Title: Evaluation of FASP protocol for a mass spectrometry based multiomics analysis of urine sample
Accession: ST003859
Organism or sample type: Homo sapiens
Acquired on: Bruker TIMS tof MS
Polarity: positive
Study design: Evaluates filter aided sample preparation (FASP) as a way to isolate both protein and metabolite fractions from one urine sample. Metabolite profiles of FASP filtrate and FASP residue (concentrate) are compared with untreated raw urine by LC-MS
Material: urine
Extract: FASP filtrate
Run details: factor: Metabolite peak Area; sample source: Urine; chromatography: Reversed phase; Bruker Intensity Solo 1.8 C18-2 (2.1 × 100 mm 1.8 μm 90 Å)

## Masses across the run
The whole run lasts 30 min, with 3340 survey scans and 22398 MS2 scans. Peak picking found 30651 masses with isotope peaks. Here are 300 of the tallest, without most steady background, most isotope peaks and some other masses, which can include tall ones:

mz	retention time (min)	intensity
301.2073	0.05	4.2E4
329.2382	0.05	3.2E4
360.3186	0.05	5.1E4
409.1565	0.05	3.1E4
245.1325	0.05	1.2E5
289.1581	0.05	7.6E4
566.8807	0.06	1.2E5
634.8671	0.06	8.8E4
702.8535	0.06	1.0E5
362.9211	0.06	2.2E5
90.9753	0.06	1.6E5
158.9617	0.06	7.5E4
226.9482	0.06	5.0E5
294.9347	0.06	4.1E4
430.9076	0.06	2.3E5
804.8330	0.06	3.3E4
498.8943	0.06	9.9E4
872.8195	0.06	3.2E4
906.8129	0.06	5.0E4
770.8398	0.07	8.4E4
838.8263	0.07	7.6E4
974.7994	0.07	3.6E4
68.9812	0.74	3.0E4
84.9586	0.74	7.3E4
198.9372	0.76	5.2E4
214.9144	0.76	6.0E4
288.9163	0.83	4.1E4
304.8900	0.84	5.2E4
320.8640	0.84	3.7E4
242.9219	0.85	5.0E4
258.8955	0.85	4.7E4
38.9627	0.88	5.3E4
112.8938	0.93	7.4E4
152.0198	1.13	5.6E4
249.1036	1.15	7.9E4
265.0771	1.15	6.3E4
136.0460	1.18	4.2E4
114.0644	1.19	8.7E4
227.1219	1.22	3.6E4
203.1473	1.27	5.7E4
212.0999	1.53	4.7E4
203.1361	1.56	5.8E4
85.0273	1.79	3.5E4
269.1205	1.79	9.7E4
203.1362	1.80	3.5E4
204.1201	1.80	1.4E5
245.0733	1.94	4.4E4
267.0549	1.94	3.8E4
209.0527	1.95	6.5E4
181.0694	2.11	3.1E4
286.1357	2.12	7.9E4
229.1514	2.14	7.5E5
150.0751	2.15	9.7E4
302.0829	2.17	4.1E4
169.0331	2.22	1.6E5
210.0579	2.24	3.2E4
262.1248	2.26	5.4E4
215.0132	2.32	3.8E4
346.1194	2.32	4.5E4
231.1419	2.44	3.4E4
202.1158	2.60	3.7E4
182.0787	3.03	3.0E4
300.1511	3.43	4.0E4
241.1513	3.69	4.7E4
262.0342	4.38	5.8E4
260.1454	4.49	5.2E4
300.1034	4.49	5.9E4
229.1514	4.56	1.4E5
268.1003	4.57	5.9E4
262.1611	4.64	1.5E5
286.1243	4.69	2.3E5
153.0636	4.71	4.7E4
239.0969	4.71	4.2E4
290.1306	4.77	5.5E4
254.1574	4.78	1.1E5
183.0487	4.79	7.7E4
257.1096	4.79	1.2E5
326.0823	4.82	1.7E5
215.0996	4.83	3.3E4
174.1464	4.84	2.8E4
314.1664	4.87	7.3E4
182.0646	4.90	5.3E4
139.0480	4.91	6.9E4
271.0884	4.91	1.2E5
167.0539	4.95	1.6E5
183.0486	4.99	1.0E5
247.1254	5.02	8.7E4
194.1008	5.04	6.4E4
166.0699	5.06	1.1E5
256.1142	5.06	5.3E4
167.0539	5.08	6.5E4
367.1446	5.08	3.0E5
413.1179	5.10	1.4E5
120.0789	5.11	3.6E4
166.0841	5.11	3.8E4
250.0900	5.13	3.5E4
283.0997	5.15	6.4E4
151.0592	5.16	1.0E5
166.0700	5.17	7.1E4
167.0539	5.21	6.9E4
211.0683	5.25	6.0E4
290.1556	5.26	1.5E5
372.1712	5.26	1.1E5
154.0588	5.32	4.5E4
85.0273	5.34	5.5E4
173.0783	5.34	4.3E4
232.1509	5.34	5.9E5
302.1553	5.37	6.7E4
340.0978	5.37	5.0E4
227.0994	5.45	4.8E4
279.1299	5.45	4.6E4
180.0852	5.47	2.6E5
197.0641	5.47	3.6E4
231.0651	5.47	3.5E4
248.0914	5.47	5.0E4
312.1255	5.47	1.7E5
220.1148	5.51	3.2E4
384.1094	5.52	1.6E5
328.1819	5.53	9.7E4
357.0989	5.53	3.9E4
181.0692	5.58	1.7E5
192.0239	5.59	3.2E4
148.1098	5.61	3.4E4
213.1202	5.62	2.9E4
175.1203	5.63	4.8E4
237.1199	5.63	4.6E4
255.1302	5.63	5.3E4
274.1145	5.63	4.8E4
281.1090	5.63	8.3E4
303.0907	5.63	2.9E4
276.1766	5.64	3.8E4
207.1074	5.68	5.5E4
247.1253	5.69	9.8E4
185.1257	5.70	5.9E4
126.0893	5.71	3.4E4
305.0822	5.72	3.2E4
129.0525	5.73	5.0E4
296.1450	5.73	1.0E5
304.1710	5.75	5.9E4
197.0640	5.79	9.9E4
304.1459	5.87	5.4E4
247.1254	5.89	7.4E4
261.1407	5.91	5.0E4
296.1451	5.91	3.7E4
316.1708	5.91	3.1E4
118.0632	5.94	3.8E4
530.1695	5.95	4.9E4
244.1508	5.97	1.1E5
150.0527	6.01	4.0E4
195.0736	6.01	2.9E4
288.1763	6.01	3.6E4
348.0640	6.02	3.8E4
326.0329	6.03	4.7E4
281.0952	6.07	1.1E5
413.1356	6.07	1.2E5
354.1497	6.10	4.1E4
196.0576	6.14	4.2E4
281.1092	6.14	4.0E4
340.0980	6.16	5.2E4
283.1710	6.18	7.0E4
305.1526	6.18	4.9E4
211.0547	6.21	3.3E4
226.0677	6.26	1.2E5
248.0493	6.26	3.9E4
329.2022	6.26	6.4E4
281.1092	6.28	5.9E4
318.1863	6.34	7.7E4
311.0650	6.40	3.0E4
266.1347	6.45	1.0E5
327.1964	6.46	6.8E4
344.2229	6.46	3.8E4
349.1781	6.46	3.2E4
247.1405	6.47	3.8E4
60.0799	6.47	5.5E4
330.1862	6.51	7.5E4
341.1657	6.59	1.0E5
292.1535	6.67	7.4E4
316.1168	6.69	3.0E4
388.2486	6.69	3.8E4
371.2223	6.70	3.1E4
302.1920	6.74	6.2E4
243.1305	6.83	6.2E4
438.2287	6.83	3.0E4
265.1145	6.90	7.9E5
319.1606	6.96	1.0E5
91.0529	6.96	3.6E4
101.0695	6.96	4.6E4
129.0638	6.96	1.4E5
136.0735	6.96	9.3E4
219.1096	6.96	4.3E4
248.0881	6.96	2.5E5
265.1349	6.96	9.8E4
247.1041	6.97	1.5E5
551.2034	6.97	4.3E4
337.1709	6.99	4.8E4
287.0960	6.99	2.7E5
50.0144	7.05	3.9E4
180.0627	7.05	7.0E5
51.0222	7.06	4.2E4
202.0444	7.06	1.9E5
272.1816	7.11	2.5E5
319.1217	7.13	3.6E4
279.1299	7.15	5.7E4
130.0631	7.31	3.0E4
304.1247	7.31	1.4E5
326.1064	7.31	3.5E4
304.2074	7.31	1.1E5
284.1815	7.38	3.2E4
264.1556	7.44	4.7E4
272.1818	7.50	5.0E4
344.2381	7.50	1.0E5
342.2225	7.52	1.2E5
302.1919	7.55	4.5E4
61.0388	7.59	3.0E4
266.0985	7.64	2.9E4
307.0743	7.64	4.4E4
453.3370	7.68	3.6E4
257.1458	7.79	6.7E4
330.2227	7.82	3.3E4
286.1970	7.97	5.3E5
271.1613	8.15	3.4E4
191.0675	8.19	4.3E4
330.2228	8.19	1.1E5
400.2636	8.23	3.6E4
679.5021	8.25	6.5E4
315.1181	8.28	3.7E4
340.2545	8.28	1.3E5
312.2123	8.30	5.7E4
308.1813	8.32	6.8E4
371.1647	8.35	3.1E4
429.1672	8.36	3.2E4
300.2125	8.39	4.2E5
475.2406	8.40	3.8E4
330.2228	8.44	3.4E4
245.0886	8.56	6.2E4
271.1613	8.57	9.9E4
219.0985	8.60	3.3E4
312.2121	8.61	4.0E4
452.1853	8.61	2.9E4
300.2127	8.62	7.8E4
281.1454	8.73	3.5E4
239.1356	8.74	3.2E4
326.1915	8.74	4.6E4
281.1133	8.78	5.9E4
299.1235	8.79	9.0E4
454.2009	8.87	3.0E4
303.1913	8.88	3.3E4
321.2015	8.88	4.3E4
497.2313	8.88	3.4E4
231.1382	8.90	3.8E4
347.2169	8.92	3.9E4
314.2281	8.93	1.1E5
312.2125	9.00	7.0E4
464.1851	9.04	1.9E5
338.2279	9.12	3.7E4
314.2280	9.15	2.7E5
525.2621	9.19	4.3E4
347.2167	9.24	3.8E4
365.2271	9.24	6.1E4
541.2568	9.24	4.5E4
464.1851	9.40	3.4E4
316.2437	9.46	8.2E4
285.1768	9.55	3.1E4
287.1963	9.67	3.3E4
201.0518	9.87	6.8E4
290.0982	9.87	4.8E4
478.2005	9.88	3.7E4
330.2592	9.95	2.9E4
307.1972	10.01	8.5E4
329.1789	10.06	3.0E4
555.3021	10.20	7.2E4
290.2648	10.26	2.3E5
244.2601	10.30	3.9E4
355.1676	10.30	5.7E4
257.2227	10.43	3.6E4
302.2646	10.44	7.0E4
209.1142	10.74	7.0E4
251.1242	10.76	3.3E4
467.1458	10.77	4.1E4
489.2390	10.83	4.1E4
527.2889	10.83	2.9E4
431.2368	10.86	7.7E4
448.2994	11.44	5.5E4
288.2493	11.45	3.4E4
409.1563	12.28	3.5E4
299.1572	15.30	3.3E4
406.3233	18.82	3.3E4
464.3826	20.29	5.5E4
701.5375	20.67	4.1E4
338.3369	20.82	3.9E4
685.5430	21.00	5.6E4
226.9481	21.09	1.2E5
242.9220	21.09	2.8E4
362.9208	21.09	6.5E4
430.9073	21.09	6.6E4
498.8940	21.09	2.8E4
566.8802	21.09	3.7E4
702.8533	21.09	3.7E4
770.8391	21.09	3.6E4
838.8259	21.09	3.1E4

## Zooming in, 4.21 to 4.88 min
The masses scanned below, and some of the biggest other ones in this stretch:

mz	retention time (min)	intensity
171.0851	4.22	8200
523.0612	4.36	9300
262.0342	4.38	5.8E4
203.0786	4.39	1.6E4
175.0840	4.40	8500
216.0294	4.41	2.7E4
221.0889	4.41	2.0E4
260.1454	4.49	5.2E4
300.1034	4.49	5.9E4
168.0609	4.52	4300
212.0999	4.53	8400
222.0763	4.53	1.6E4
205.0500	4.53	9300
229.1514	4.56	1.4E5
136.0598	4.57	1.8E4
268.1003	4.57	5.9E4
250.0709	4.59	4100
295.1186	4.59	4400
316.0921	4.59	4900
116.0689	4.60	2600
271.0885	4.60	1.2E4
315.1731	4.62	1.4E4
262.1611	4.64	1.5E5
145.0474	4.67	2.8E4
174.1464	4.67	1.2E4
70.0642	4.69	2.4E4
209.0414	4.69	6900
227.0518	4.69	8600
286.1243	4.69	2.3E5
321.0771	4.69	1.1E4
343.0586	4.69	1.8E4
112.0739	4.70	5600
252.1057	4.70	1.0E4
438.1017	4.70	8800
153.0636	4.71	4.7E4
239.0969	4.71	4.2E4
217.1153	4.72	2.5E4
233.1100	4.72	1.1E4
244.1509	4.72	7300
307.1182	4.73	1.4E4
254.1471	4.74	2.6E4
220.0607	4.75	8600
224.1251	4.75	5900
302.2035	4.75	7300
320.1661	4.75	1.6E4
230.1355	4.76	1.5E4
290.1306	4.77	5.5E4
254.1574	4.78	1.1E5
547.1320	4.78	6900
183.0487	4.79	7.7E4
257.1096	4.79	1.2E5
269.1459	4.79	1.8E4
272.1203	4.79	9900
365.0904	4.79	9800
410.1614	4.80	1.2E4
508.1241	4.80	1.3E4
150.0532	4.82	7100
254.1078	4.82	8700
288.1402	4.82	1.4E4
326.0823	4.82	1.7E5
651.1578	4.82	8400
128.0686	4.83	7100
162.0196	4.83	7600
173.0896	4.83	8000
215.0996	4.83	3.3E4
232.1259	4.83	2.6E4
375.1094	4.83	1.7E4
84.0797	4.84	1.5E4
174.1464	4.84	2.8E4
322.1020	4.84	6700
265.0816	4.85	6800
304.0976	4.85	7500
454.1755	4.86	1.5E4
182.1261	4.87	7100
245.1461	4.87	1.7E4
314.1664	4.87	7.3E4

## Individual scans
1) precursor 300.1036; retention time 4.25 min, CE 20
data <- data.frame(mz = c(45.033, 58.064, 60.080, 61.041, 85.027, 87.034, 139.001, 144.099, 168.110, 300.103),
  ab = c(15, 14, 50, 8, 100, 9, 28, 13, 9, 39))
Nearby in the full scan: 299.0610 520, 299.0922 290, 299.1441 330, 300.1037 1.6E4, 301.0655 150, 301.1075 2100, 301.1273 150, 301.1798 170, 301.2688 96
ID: Fragments: 85.027 C4H5O2+, 60.080 C3H10N+, 58.064 C3H8N+, 45.033 C2H5O+. C13H18NO7+; most likely C13H17NO7 as [M+H]+. No structure assigned.

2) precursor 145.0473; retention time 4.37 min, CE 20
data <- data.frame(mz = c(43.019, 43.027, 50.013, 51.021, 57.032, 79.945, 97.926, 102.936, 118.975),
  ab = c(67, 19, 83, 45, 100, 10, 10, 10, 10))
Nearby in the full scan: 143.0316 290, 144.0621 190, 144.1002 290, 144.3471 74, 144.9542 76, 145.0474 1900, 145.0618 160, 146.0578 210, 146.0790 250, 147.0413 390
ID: Assigned product ions: 57.032 C3H5O+, 51.021 C4H3+, 43.019 C2H3O+. Composition C6H9O4+; not identified further.

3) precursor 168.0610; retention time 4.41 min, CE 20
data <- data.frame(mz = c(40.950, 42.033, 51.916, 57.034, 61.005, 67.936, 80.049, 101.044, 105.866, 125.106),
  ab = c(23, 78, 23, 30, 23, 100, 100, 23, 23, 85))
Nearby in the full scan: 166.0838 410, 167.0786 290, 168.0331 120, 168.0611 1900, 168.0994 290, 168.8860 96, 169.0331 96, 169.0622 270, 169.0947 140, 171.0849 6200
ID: Fragments with one fitting formula: 42.033 C2H4N+.

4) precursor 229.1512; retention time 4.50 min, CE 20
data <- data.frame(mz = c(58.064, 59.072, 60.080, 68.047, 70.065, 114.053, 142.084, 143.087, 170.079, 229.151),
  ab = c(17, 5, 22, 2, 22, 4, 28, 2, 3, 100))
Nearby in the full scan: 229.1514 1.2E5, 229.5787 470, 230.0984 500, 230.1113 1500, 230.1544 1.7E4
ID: Fragment formulas: 142.084 C7H12NO2+, 70.065 C4H8N+, 60.080 C3H10N+. Ion formula probably C11H21N2O3+.

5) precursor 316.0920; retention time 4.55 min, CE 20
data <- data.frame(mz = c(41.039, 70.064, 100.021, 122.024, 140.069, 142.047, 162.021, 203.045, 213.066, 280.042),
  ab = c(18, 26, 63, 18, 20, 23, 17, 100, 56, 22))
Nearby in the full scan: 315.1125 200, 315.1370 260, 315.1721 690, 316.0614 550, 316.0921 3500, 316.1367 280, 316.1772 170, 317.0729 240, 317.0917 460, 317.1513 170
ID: Fragments with one fitting formula: 70.064 C4H8N+, 41.039 C3H5+.

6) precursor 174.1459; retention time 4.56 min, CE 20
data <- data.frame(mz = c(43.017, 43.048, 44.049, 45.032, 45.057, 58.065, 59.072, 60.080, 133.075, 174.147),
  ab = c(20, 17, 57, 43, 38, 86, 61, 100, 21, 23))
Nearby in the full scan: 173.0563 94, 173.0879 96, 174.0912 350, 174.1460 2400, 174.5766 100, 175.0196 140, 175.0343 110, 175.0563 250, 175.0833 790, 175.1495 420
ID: Fragments: 60.080 C3H10N+, 58.065 C3H8N+, 45.032 C2H5O+, 44.049 C2H6N+, 43.017 C2H3O+. Composition C9H20NO2+; not identified further.

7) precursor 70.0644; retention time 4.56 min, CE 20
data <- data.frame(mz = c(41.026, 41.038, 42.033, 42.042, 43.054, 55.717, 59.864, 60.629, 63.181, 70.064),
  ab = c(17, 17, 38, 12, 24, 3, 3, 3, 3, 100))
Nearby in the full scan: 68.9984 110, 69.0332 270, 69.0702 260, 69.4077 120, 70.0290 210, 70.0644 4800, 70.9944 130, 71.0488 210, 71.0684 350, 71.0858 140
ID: Assigned ions: 43.054 C3H7+, 42.033 C2H4N+, 41.038 C3H5+. C4H8N+; most likely C4H7N as [M+H]+. No structure assigned.
Structure candidates for C4H7N [M+H]+, most likely first:
- Butyronitrile, CCCC#N, p=0.23
- something else, p=0.77

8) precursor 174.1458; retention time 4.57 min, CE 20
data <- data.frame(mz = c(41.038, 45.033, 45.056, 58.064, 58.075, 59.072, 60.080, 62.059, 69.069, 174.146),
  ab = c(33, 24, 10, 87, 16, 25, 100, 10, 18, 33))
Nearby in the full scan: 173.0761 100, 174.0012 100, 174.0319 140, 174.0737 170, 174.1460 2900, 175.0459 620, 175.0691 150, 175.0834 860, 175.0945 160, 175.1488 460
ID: Assigned ions: 60.080 C3H10N+, 58.064 C3H8N+, 41.038 C3H5+. Composition C9H20NO2+; not identified further.

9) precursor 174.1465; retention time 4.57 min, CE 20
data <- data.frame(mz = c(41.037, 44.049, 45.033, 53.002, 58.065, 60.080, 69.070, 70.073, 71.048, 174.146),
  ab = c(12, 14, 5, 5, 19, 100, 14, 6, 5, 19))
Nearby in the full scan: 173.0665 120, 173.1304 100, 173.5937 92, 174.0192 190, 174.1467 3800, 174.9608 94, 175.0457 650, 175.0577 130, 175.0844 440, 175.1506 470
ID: Peaks explained: 69.070 C5H9+, 60.080 C3H10N+, 58.065 C3H8N+, 44.049 C2H6N+. Composition C9H20NO2+; not identified further.

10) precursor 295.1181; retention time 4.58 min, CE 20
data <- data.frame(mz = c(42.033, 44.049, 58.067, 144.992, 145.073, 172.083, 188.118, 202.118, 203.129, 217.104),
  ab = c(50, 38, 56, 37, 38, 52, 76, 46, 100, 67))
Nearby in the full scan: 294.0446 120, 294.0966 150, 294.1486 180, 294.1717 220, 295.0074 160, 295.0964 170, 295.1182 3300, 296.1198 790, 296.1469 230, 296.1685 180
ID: Fragments with one fitting formula: 44.049 C2H6N+, 42.033 C2H4N+.

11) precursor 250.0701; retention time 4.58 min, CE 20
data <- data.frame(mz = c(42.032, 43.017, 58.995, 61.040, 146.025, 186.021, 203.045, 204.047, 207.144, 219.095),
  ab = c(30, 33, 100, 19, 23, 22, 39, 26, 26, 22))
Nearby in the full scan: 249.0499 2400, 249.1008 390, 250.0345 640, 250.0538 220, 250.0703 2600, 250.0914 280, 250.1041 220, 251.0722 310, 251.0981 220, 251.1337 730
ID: Fragments with one fitting formula: 43.017 C2H3O+, 42.032 C2H4N+.

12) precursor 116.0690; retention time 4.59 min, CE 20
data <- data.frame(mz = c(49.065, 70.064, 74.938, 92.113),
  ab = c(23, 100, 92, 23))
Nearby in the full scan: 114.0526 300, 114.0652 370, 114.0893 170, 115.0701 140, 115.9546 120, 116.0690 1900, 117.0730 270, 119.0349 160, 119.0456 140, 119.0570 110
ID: Ion formula probably C5H10NO2+.

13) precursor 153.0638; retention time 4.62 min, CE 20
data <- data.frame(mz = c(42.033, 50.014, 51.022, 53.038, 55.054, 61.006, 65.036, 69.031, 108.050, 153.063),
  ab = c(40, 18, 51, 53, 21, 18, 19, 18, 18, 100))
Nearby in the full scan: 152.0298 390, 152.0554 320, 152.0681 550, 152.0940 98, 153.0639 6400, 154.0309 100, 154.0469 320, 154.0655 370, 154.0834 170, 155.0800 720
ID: C7H8N2O2, seen as [M+H]+; assigned to N1-Methyl-2-pyridone-5-carboxamide, Cn1cc(C(N)=O)ccc1=O.
Structure candidates for C7H8N2O2 [M+H]+, most likely first:
- N1-Methyl-2-pyridone-5-carboxamide, Cn1cc(C(N)=O)ccc1=O, p=0.93
- something else, p=0.07

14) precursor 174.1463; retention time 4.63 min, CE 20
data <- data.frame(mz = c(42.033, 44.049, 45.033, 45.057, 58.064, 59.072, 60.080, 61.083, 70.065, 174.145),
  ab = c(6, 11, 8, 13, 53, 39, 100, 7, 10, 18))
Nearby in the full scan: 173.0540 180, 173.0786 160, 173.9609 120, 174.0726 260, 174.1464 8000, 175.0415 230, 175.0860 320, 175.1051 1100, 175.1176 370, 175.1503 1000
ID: Peaks explained: 60.080 C3H10N+, 58.064 C3H8N+, 44.049 C2H6N+. Composition C9H20NO2+; not identified further.

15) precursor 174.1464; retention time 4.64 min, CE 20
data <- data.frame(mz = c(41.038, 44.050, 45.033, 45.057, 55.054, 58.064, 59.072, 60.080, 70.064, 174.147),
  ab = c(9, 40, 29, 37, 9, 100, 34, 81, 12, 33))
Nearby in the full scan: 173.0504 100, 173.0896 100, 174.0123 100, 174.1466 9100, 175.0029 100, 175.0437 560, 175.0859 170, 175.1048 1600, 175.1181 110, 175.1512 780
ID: Fragment formulas: 60.080 C3H10N+, 58.064 C3H8N+. Composition C9H20NO2+; not identified further.

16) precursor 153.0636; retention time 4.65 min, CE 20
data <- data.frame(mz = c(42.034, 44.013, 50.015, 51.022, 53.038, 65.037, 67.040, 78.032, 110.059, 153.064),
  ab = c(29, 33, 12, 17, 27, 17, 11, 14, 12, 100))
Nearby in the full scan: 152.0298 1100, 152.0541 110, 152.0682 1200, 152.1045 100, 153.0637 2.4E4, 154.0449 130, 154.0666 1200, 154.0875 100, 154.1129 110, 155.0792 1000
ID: Peaks explained: 78.032 C5H4N+, 65.037 C5H5+, 53.038 C4H5+, 51.022 C4H3+, 44.013 CH2NO+, 42.034 C2H4N+. C7H8N2O2, seen as [M+H]+; assigned to N1-Methyl-2-pyridone-5-carboxamide, Cn1cc(C(N)=O)ccc1=O.
Structure candidates for C7H8N2O2 [M+H]+, most likely first:
- N1-Methyl-2-pyridone-5-carboxamide, Cn1cc(C(N)=O)ccc1=O, p=0.96
- something else, p=0.04

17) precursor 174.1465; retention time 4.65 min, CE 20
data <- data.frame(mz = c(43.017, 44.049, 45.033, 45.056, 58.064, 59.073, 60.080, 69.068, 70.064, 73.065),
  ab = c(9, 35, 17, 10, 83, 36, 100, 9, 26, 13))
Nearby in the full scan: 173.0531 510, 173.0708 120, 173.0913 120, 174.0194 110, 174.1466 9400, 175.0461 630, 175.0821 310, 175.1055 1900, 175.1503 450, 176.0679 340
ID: Peaks explained: 73.065 C4H9O+, 70.064 C4H8N+, 60.080 C3H10N+, 58.064 C3H8N+, 45.033 C2H5O+, 44.049 C2H6N+. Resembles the [M+H]+ spectrum of Valine betaine (CC(C)C(C(=O)[O-])[N+](C)(C)C, m/z 160.1332); the precursor differs by +CH2. That gives C9H19NO2 ([M+H]+). Reads as one more CH2 (methylated form or homolog). The scaffold is a hypothesis.

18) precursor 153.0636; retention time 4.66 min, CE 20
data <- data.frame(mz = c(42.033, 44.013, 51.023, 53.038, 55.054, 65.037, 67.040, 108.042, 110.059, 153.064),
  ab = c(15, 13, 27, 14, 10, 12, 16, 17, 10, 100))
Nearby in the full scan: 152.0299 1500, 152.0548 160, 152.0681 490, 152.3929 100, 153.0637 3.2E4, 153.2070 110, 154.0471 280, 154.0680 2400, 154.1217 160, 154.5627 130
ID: Composition C7H9N2O2+; not identified further.

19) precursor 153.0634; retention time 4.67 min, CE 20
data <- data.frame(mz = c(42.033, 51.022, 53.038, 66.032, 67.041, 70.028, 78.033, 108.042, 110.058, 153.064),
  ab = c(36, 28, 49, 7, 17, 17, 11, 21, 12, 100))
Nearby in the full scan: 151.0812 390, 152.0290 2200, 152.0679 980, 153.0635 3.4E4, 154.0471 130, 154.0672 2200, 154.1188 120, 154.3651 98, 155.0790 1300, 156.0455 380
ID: Peaks explained: 70.028 C3H4NO+, 53.038 C4H5+, 51.022 C4H3+, 42.033 C2H4N+. C7H8N2O2, seen as [M+H]+; assigned to N1-Methyl-2-pyridone-5-carboxamide, Cn1cc(C(N)=O)ccc1=O.
Structure candidates for C7H8N2O2 [M+H]+, most likely first:
- N1-Methyl-2-pyridone-5-carboxamide, Cn1cc(C(N)=O)ccc1=O, p=0.96
- something else, p=0.04

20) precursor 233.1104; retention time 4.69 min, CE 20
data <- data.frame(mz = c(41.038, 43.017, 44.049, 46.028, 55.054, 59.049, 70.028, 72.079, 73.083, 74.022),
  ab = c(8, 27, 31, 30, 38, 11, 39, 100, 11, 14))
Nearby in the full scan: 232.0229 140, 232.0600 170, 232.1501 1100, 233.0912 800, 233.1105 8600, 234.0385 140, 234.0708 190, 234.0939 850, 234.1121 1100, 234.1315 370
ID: Assigned product ions: 72.079 C4H10N+, 70.028 C3H4NO+, 55.054 C4H7+, 44.049 C2H6N+. C9H17N2O5+; most likely C9H16N2O5 as [M+H]+. No structure assigned.

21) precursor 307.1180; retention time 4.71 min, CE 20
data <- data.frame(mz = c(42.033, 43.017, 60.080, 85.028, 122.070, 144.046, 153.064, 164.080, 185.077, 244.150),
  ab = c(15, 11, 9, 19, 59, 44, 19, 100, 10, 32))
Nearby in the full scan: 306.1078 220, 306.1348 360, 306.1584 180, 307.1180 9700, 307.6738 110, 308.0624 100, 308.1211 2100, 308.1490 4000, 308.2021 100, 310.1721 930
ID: C14H19N4O2S+; most likely C14H19N4O2S as [M]+. No structure assigned.
Structure candidates for C14H19N4O2S [M]+, most likely first:
- CC(=O)Nc1nc(C)ncc1C[n+]1csc(CCO)c1C (in silico), p=0.13
- CC(=O)OCCc1sc[n+](Cc2cnc(C)nc2N)c1C, p=0.08
- something else, p=0.79

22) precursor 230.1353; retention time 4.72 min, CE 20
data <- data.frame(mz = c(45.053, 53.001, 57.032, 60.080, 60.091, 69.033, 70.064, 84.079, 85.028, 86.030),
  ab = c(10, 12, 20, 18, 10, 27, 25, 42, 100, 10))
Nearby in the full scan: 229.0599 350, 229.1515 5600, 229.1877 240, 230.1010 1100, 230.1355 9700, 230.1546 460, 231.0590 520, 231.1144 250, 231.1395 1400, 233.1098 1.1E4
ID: Assigned product ions: 85.028 C4H5O2+, 84.079 C5H10N+, 70.064 C4H8N+, 69.033 C4H5O+. Composition C11H20NO4+; not identified further.

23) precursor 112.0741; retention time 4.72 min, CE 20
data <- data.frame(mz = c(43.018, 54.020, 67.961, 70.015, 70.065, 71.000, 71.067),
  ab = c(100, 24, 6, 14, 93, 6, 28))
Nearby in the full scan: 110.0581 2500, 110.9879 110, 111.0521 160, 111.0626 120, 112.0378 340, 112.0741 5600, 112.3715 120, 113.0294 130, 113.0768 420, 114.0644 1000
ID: Fragment formulas: 70.065 C4H8N+, 43.018 C2H3O+. Composition C6H10NO+; not identified further.
Structure candidates for C6H9NO [M+H]+, most likely first:
- Cc1nc(C)c(C)o1, p=0.10
- something else, p=0.90

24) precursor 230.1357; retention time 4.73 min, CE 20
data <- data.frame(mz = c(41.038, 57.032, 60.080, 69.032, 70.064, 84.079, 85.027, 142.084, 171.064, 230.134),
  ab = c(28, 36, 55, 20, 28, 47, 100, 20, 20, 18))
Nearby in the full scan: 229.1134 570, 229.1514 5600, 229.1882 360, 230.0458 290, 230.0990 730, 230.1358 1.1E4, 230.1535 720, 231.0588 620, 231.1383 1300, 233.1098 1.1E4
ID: Peaks explained: 85.027 C4H5O2+, 84.079 C5H10N+, 70.064 C4H8N+, 60.080 C3H10N+, 57.032 C3H5O+, 41.038 C3H5+. Composition C11H20NO4+; not identified further.

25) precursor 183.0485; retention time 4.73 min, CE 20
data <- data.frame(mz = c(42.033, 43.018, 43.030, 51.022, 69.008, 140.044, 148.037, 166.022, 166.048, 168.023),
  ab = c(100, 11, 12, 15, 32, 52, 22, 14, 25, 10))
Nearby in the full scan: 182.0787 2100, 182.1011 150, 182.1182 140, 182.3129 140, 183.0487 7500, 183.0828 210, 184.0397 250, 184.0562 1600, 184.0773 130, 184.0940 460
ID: Peaks explained: 140.044 C5H6N3O2+, 69.008 C2HN2O+, 51.022 C4H3+, 42.033 C2H4N+. Composition C6H7N4O3+; not identified further. Class: Imidazopyrimidines.

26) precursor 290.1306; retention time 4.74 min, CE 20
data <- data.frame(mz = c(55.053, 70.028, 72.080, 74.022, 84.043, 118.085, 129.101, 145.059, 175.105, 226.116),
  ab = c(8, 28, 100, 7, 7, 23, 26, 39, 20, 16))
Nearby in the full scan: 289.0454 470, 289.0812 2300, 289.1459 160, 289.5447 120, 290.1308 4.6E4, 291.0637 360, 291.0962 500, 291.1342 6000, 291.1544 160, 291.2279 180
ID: C11H20N3O6+; most likely C11H19N3O6 as [M+H]+. No structure assigned.
Structure candidates for C11H19N3O6 [M+H]+, most likely first:
- Asp-Gly-Val, CC(C)C(NC(=O)CNC(=O)C(N)CC(=O)O)C(=O)O, p=0.09
- CC(C)C(NC(=O)CNC(=O)CC(N)C(=O)O)C(=O)O (in silico), p=0.05
- something else, p=0.86

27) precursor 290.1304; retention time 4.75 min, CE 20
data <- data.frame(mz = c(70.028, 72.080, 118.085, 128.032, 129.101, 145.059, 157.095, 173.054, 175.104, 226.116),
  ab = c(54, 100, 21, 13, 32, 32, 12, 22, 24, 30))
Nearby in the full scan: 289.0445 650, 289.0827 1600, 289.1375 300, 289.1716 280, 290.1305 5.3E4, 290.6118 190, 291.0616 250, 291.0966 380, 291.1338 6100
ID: Fragments: 129.101 C6H13N2O+, 72.080 C4H10N+, 70.028 C3H4NO+. C11H20N3O6+; most likely C11H19N3O6 as [M+H]+. No structure assigned.
Structure candidates for C11H19N3O6 [M+H]+, most likely first:
- Asp-Gly-Val, CC(C)C(NC(=O)CNC(=O)C(N)CC(=O)O)C(=O)O, p=0.09
- CC(C)C(NC(=O)CNC(=O)CC(N)C(=O)O)C(=O)O (in silico), p=0.05
- something else, p=0.86

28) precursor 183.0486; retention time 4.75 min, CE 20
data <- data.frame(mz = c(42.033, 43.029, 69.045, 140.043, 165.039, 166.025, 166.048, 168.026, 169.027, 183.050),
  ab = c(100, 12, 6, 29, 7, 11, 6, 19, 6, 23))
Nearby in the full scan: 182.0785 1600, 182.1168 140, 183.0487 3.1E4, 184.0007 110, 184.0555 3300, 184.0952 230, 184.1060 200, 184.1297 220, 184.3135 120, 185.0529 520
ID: Fragment formulas: 140.043 C5H6N3O2+, 42.033 C2H4N+. Composition C6H7N4O3+; not identified further.

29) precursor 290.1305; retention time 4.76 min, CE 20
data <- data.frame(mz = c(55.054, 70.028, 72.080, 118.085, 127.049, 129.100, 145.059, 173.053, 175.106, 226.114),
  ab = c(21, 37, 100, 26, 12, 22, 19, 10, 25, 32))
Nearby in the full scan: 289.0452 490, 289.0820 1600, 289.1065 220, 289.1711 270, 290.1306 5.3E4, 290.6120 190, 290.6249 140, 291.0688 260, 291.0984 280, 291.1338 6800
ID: Assigned product ions: 175.106 C7H15N2O3+, 129.100 C6H13N2O+, 118.085 C5H12NO2+, 72.080 C4H10N+, 70.028 C3H4NO+, 55.054 C4H7+. C11H20N3O6+; most likely C11H19N3O6 as [M+H]+. No structure assigned.
Structure candidates for C11H19N3O6 [M+H]+, most likely first:
- Asp-Gly-Val, CC(C)C(NC(=O)CNC(=O)C(N)CC(=O)O)C(=O)O, p=0.09
- CC(C)C(NC(=O)CNC(=O)CC(N)C(=O)O)C(=O)O (in silico), p=0.05
- something else, p=0.86

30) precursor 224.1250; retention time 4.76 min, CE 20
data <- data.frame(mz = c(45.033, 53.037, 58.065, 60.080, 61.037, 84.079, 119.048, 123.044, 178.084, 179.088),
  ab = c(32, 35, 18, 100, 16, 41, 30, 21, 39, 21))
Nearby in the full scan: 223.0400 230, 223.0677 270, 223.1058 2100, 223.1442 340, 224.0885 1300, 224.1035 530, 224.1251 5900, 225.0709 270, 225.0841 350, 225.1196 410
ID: Candidate ion formulas, none certain: C12H18NO3+, score 0.15. Losses from the precursor: C2H6O to 178.084. Fragments with one fitting formula: 84.079 C5H10N+, 60.080 C3H10N+, 58.065 C3H8N+, 45.033 C2H5O+.

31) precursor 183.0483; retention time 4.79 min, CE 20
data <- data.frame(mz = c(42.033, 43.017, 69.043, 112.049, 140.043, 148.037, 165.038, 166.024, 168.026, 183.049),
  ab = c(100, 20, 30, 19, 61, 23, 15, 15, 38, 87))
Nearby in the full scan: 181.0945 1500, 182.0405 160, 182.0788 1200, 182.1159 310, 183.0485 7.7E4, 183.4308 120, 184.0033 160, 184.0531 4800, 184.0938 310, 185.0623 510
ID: Assigned product ions: 140.043 C5H6N3O2+, 42.033 C2H4N+. Composition C6H7N4O3+; not identified further.

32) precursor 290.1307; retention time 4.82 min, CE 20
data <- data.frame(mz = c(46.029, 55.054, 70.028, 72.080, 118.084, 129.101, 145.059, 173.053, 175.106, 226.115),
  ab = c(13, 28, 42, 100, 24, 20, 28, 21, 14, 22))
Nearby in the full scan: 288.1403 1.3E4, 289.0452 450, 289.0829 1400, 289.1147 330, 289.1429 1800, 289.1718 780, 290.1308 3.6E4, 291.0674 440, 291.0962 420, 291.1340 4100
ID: C11H20N3O6+; most likely C11H19N3O6 as [M+H]+. No structure assigned.
Structure candidates for C11H19N3O6 [M+H]+, most likely first:
- Asp-Gly-Val, CC(C)C(NC(=O)CNC(=O)C(N)CC(=O)O)C(=O)O, p=0.09
- CC(C)C(NC(=O)CNC(=O)CC(N)C(=O)O)C(=O)O (in silico), p=0.05
- something else, p=0.86

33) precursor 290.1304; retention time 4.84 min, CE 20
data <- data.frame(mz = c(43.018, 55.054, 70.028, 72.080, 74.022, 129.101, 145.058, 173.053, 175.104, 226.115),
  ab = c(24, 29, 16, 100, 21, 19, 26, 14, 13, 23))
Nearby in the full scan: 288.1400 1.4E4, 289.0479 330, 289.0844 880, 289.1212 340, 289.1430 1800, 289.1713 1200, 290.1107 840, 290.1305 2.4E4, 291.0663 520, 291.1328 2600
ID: Peaks explained: 72.080 C4H10N+, 55.054 C4H7+, 43.018 C2H3O+. C11H20N3O6+; most likely C11H19N3O6 as [M+H]+. No structure assigned.
Structure candidates for C11H19N3O6 [M+H]+, most likely first:
- Asp-Gly-Val, CC(C)C(NC(=O)CNC(=O)C(N)CC(=O)O)C(=O)O, p=0.09
- CC(C)C(NC(=O)CNC(=O)CC(N)C(=O)O)C(=O)O (in silico), p=0.05
- something else, p=0.86

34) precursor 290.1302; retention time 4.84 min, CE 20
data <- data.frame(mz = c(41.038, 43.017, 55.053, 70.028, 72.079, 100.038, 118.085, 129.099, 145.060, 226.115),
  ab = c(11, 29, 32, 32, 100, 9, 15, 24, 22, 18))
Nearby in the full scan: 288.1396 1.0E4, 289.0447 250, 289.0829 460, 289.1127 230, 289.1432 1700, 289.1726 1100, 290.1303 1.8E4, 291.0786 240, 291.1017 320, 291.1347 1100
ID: Fragments: 72.079 C4H10N+, 55.053 C4H7+. C11H20N3O6+; most likely C11H19N3O6 as [M+H]+. No structure assigned.
Structure candidates for C11H19N3O6 [M+H]+, most likely first:
- Asp-Gly-Val, CC(C)C(NC(=O)CNC(=O)C(N)CC(=O)O)C(=O)O, p=0.09
- CC(C)C(NC(=O)CNC(=O)CC(N)C(=O)O)C(=O)O (in silico), p=0.05
- something else, p=0.86

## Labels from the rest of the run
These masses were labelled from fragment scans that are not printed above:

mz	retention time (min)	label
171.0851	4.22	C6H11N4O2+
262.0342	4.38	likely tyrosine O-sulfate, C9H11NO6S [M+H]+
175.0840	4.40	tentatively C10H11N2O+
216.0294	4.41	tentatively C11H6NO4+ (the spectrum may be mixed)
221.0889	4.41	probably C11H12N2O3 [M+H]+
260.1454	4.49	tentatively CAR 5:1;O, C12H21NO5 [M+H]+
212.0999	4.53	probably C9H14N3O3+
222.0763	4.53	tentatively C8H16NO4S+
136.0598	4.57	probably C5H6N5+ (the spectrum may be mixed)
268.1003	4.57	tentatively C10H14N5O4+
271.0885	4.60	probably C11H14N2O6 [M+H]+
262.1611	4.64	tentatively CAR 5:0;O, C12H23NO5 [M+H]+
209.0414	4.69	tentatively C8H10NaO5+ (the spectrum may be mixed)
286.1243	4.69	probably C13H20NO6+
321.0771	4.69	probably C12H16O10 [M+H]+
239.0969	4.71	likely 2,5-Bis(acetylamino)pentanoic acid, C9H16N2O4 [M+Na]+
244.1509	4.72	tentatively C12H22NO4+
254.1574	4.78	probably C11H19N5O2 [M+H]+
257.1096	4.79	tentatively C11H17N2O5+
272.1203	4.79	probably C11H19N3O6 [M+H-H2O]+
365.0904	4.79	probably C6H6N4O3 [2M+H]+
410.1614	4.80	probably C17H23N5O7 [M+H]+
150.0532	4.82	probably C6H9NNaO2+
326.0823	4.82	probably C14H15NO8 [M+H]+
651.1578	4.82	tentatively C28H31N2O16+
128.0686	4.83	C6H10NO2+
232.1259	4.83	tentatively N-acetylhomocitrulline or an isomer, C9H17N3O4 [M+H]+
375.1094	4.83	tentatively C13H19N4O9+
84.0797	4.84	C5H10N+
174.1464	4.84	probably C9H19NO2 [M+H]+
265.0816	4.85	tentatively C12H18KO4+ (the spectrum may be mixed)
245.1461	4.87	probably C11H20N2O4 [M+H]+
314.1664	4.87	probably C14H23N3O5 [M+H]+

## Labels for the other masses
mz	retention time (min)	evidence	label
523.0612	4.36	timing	probably [2M+H]+ of the molecule that gives 262.0342 (likely tyrosine O-sulfate)
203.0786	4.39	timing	probably [M+H-H2O]+ of the molecule that gives 221.0889 (C11H12N2O3)
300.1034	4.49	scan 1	probably C13H17NO7 [M+H]+
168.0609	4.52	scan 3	unassigned
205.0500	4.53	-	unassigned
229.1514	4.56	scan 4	tentatively C11H21N2O3+
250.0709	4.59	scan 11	unassigned
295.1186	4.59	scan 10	unassigned
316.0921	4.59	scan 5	unassigned
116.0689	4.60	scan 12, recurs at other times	tentatively C5H10NO2+ (perhaps background, or a peak's tail)
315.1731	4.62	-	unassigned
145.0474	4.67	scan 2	C6H9O4+
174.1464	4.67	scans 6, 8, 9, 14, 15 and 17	probably C9H19NO2 [M+H]+
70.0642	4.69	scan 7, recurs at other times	probably C4H7N [M+H]+ (perhaps background, or a peak's tail)
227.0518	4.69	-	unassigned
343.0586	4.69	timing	probably [M+Na]+ of the molecule that gives 321.0771 (C12H16O10)
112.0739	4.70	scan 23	C6H10NO+
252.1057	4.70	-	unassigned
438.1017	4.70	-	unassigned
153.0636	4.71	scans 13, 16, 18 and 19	N1-Methyl-2-pyridone-5-carboxamide, C7H8N2O2 [M+H]+
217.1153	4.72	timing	probably [M+H]+ of the molecule that gives 239.0969 (likely 2,5-Bis(acetylamino)pentanoic acid)
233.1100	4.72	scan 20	probably C9H16N2O5 [M+H]+
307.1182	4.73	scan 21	probably C14H19N4O2S [M]+
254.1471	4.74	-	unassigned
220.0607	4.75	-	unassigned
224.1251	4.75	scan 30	unassigned
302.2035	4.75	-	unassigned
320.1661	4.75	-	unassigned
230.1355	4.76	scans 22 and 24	C11H20NO4+
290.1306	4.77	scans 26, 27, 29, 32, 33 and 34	probably C11H19N3O6 [M+H]+
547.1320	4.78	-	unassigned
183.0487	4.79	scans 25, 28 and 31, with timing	probably [M+H]+ of the molecule that gives 365.0904 (C6H6N4O3)
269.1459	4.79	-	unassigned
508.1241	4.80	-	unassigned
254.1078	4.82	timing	probably [M+Na]+ of the molecule that gives 232.1259 (tentatively N-acetylhomocitrulline or an isomer)
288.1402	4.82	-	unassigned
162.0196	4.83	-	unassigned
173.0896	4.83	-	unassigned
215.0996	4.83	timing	probably [M+H-NH3]+ of the molecule that gives 232.1259 (tentatively N-acetylhomocitrulline or an isomer)
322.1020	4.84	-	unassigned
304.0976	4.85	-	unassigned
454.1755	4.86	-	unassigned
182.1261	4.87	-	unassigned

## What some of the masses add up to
- At 4.38 min, 2 masses probably come from one molecule, likely tyrosine O-sulfate (C9H11NO6S): 262.0342 [M+H]+ and 523.0612 [2M+H]+.
- At 4.41 min, 2 masses probably come from one molecule, C11H12N2O3: 221.0889 [M+H]+ and 203.0786 [M+H-H2O]+.
- At 4.69 min, 2 masses probably come from one molecule, C12H16O10: 321.0771 [M+H]+ and 343.0586 [M+Na]+.
- At 4.71 min, 2 masses probably come from one molecule, likely 2,5-Bis(acetylamino)pentanoic acid (C9H16N2O4): 239.0969 [M+Na]+ and 217.1153 [M+H]+.
- At 4.79 min, 2 masses probably come from one molecule, C6H6N4O3: 365.0904 [2M+H]+ and 183.0487 [M+H]+.
- At 4.83 min, 3 masses probably come from one molecule, tentatively N-acetylhomocitrulline or an isomer (C9H17N3O4): 232.1259 [M+H]+, 254.1078 [M+Na]+ and 215.0996 [M+H-NH3]+.